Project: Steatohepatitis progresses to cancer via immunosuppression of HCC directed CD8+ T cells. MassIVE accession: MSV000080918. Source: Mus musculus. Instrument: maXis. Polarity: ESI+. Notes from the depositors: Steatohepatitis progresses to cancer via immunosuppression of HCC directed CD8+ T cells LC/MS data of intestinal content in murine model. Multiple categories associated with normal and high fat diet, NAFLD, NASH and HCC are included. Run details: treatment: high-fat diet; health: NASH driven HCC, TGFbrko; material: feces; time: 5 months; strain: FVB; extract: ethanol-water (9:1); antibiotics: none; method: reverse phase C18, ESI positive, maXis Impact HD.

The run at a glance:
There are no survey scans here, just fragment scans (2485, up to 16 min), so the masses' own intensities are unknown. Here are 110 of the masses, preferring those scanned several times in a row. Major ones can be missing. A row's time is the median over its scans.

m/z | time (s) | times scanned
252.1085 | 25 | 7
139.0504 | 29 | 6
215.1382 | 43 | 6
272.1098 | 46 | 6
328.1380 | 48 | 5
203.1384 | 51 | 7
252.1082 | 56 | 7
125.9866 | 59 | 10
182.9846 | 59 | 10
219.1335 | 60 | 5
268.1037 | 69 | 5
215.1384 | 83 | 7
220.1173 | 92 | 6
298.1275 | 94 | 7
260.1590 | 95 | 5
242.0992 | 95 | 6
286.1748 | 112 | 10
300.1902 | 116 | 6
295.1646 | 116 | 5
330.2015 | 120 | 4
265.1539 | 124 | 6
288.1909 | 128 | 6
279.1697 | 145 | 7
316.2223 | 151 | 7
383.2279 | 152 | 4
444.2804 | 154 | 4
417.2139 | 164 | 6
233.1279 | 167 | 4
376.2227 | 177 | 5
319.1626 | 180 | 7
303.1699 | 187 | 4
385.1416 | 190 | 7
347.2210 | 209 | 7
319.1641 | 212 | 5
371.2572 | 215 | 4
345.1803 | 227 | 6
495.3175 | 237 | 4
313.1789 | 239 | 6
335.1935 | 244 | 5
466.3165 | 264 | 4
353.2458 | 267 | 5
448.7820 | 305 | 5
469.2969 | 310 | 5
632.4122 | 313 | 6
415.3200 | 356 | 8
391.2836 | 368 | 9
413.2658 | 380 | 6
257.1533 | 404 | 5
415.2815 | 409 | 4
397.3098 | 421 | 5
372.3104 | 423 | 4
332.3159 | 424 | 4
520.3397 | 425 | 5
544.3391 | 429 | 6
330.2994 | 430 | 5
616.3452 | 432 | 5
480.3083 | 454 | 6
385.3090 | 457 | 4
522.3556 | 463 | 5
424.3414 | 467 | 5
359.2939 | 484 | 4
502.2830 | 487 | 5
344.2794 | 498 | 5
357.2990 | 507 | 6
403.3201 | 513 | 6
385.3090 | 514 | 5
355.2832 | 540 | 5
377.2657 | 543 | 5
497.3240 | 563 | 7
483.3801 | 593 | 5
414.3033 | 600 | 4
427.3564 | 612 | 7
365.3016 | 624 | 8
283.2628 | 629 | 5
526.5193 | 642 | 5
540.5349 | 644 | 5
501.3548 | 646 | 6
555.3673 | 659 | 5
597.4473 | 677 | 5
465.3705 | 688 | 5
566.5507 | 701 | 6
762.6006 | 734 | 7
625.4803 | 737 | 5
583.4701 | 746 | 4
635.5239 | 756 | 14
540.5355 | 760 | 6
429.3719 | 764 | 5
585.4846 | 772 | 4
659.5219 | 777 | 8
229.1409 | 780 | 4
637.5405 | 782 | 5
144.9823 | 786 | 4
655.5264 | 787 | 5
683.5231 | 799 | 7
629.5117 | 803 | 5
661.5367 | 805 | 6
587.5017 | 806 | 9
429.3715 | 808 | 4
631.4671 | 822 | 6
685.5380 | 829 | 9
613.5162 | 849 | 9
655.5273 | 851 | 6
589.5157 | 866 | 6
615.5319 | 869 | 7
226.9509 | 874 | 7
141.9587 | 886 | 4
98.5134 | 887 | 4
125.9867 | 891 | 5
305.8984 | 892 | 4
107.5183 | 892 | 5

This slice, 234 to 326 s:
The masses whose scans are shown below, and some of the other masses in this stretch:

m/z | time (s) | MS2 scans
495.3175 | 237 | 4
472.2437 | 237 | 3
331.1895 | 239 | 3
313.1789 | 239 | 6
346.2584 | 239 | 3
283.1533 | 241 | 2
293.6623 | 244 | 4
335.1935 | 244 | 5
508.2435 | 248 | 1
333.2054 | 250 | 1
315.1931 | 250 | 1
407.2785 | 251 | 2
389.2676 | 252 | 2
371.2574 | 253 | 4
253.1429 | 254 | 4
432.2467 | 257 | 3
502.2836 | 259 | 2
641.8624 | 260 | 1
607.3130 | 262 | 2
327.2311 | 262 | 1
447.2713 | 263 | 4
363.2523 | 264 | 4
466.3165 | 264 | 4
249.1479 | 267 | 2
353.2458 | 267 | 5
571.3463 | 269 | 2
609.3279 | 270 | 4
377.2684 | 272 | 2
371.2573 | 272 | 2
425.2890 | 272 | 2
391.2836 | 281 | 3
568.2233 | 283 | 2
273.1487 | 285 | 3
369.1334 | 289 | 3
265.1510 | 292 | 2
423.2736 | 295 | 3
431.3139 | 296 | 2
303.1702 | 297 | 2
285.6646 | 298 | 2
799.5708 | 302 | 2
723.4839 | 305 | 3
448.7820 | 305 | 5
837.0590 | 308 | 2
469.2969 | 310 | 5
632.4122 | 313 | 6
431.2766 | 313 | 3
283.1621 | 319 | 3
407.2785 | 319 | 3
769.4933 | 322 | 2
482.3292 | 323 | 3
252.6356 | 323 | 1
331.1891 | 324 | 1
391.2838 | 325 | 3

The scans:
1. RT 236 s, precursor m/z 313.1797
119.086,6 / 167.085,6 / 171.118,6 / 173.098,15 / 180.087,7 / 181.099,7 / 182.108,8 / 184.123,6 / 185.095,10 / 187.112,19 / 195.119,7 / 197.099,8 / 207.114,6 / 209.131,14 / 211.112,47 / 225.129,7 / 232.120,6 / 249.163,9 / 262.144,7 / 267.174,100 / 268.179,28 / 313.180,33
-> C20H25O3+; most likely C20H24O3 as [M+H]+. No structure assigned. A better scan would help confirm this. Estimated probability 0.77.
Peak assignments: 313.180 C20H25O3+ (precursor); 267.174 C19H23O+ (loss of CH2O2); 249.163 C19H21+ (loss of CH2O2 + H2O); 211.112 C15H15O+; 187.112 C13H15O+; 171.118 C13H15+; 167.085 C13H11+; 119.086 C9H11+

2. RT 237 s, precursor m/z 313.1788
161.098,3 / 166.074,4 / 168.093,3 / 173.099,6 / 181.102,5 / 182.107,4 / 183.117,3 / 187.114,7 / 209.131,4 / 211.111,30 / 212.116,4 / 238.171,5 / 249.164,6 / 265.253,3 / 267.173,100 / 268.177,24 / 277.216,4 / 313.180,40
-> Ion formula C20H25O3+; adduct and structure open. A better scan would help confirm this.

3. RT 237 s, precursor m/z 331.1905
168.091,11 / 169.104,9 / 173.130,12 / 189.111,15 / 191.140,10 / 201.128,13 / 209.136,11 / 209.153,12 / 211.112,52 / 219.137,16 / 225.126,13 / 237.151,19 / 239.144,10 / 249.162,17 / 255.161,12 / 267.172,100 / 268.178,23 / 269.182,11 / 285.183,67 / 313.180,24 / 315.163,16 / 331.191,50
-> Ion formula C20H27O4+; adduct and structure open. A better scan would help confirm this.

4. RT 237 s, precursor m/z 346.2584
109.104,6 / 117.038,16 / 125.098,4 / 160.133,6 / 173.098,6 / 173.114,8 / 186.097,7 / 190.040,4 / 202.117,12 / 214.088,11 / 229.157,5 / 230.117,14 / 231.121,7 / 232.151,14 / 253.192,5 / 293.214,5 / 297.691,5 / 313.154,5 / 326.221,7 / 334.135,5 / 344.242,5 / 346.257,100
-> Ion formula probably C18H36NO5+. A better scan would help confirm this.

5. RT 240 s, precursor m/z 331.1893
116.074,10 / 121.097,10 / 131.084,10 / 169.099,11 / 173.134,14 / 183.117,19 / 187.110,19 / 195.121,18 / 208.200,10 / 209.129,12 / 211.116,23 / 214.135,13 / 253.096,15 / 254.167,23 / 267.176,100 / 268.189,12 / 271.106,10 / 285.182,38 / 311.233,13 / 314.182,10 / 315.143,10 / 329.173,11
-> Ion formula C20H27O4+; adduct and structure open.

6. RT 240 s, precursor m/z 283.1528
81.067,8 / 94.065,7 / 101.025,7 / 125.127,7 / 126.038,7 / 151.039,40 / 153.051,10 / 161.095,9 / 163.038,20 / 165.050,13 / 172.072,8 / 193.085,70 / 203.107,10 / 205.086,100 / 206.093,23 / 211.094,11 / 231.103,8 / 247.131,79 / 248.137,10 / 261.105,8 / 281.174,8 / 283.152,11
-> Ion formula probably C15H23O5+. A better scan would help confirm this.

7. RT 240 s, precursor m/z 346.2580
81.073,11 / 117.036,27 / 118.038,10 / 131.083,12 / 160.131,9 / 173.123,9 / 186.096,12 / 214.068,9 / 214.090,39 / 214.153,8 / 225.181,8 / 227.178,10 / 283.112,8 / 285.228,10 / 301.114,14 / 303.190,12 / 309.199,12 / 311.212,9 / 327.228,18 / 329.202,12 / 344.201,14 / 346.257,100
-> Not annotated.

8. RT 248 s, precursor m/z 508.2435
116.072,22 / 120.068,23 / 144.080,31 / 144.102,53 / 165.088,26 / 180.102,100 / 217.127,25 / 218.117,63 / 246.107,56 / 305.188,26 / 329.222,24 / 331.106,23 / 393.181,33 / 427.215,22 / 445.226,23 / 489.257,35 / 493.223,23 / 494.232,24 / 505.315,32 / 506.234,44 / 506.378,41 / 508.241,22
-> Ion formula probably C28H34N3O6+.

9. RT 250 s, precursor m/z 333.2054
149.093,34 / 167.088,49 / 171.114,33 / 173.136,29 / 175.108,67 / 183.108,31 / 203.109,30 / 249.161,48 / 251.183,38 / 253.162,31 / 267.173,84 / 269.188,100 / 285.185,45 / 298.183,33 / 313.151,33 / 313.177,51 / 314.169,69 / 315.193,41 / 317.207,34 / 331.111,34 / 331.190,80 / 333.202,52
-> Ion formula probably C20H29O4+. Much of the strong signal is not assigned to this ion.

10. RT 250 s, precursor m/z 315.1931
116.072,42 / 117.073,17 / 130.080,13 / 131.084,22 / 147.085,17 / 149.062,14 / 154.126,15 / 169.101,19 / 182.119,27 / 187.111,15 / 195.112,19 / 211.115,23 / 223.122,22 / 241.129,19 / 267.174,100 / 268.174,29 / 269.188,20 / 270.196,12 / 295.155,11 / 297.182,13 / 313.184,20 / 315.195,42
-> Mass differences fit CH2O2 to 269.188. Small ions: 169.101 C13H13+.

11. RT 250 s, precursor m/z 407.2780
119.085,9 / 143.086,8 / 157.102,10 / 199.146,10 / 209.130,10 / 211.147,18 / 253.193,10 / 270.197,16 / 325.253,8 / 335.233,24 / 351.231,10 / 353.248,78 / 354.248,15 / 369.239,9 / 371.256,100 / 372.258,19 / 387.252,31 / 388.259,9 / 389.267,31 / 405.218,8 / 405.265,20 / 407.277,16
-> Ion formula C24H39O5+; adduct and structure open.

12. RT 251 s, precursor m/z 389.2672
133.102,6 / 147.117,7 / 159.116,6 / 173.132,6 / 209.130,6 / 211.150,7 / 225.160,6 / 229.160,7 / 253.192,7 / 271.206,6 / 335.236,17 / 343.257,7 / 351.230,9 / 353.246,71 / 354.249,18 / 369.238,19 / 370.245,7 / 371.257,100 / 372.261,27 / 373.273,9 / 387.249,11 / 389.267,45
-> Ion formula C24H37O4+; adduct and structure open. A better scan would help confirm this.

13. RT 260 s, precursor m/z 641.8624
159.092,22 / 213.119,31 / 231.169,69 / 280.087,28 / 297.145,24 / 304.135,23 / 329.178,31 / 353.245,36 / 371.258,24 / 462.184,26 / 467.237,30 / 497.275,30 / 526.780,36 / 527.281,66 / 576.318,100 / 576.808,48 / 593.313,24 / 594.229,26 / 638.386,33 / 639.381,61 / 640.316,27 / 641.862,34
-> Small ions: 159.092 C10H11N2+.

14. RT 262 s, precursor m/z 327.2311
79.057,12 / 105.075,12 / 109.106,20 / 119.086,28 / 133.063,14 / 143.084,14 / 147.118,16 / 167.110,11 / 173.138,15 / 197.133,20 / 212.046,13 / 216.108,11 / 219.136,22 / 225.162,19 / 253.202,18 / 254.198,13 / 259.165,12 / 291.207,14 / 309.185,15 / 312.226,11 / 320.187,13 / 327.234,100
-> Ion formula probably C22H31O2+.

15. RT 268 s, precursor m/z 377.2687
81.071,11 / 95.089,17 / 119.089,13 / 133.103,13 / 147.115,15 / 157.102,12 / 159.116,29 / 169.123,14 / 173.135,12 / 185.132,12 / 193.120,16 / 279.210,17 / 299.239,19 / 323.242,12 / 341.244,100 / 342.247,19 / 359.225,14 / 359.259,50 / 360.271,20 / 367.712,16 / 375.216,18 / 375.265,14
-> Ion formula probably C23H37O4+.

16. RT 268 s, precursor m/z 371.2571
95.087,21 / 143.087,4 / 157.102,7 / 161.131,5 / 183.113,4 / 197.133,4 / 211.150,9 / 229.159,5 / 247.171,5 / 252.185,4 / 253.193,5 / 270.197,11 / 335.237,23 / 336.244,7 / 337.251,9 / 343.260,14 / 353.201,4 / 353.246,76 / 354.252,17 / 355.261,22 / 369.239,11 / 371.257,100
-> Ion formula C24H35O3+; adduct and structure open. A better scan would help confirm this. Estimated probability 0.95.
Peak assignments: 371.257 C24H35O3+ (precursor); 353.246 C24H33O2+ (loss of H2O); 335.237 C24H31O+ (loss of 2 H2O); 270.197 C19H26O+•; 229.159 C16H21O+; 197.133 C15H17+; 157.102 C12H13+

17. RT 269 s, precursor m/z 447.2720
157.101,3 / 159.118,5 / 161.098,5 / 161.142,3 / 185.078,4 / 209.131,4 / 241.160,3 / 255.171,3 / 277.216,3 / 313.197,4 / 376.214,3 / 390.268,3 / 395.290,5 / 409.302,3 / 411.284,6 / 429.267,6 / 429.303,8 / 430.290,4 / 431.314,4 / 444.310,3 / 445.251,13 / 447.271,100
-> Ion formula probably C24H40NaO6+.

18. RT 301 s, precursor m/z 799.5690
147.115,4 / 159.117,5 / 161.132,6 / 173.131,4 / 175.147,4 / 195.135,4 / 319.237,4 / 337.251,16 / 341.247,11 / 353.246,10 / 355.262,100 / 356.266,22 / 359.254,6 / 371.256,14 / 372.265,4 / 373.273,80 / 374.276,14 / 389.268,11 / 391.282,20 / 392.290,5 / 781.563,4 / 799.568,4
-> Ion formula C48H79O9+; adduct and structure open. Another ion of the same compound would help confirm this. Estimated probability 0.91.
Peak assignments: 799.568 C48H79O9+ (precursor); 389.268 C24H37O4+; 373.273 C24H37O3+; 355.262 C24H35O2+; 341.247 C23H33O2+; 161.132 C12H17+; 159.117 C12H15+

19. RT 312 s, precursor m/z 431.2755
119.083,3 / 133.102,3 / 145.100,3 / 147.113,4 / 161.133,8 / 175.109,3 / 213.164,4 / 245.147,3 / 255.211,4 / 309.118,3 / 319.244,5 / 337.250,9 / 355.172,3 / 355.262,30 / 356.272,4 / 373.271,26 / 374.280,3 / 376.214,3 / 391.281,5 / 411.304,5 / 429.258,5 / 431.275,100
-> Ion formula C24H40NaO5+; adduct and structure open. May be an in-source fragment. Estimated probability 0.98.
Peak assignments: 431.275 C24H40NaO5+ (precursor); 373.271 C22H38NaO3+ (loss of C2H2O2); 356.272 C24H36O2+•; 337.250 C22H34NaO+ (loss of C2H6O4); 255.211 C19H27+; 213.164 C16H21+; 175.109 C10H16NaO+; 161.133 C12H17+; 133.102 C10H13+

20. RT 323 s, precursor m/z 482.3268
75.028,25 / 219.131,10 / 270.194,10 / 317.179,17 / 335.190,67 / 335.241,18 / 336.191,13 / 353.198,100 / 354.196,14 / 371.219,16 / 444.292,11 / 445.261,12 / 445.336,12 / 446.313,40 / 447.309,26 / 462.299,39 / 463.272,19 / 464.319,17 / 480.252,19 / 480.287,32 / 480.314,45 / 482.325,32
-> Ion formula probably C27H48NO4S+. A better scan would help confirm this. Much of the strong signal is not assigned to this ion.

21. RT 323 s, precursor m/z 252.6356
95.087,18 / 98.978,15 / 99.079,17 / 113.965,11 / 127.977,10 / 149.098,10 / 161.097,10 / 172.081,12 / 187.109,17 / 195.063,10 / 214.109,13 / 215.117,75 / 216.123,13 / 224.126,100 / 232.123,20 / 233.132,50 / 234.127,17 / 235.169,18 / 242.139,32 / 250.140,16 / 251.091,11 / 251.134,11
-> No annotation.

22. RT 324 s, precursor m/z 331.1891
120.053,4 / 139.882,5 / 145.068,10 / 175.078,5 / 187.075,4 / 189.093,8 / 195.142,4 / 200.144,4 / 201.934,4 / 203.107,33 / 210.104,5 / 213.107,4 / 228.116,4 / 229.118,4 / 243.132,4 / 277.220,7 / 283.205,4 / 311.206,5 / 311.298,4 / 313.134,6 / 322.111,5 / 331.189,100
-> Ion formula probably C20H27O4+.

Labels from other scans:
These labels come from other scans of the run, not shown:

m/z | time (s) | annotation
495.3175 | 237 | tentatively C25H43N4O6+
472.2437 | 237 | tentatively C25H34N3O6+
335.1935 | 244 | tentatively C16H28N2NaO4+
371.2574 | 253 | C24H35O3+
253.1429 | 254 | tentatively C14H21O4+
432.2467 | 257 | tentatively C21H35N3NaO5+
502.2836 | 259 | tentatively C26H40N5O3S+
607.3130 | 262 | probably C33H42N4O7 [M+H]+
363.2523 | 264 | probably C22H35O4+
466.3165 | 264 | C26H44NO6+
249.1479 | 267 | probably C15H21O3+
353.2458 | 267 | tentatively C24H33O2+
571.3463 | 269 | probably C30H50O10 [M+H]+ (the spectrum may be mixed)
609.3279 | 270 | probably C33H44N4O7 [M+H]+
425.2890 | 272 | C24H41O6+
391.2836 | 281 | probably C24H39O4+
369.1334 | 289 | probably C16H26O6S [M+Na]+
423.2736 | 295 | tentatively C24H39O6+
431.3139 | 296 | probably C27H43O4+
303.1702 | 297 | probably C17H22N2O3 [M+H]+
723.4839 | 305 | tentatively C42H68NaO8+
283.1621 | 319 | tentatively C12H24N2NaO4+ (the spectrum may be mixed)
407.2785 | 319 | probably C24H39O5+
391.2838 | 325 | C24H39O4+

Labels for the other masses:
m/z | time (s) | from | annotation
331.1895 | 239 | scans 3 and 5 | probably C20H27O4+
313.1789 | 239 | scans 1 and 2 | probably C20H24O3 [M+H]+
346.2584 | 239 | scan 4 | tentatively C18H36NO5+
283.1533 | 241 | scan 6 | tentatively C15H23O5+
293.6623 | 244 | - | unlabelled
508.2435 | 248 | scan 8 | tentatively C28H34N3O6+
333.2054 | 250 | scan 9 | tentatively C20H29O4+ (the spectrum may be mixed)
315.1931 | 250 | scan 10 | unlabelled
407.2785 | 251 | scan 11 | probably C24H39O5+
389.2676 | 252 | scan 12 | probably C24H37O4+
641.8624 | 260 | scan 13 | unlabelled
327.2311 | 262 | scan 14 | tentatively C22H31O2+
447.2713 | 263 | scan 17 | tentatively C24H40NaO6+
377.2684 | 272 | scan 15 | tentatively C23H37O4+
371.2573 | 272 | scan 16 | probably C24H35O3+
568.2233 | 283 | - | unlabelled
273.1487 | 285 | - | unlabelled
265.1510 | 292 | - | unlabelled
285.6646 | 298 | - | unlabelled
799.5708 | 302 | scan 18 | probably C48H79O9+
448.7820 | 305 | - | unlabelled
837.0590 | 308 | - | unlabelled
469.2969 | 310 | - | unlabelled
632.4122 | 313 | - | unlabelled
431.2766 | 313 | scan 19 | C24H40NaO5+
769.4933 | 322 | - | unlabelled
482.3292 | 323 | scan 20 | tentatively C27H48NO4S+ (the spectrum may be mixed)
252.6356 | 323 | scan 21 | unlabelled
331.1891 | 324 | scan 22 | tentatively C20H27O4+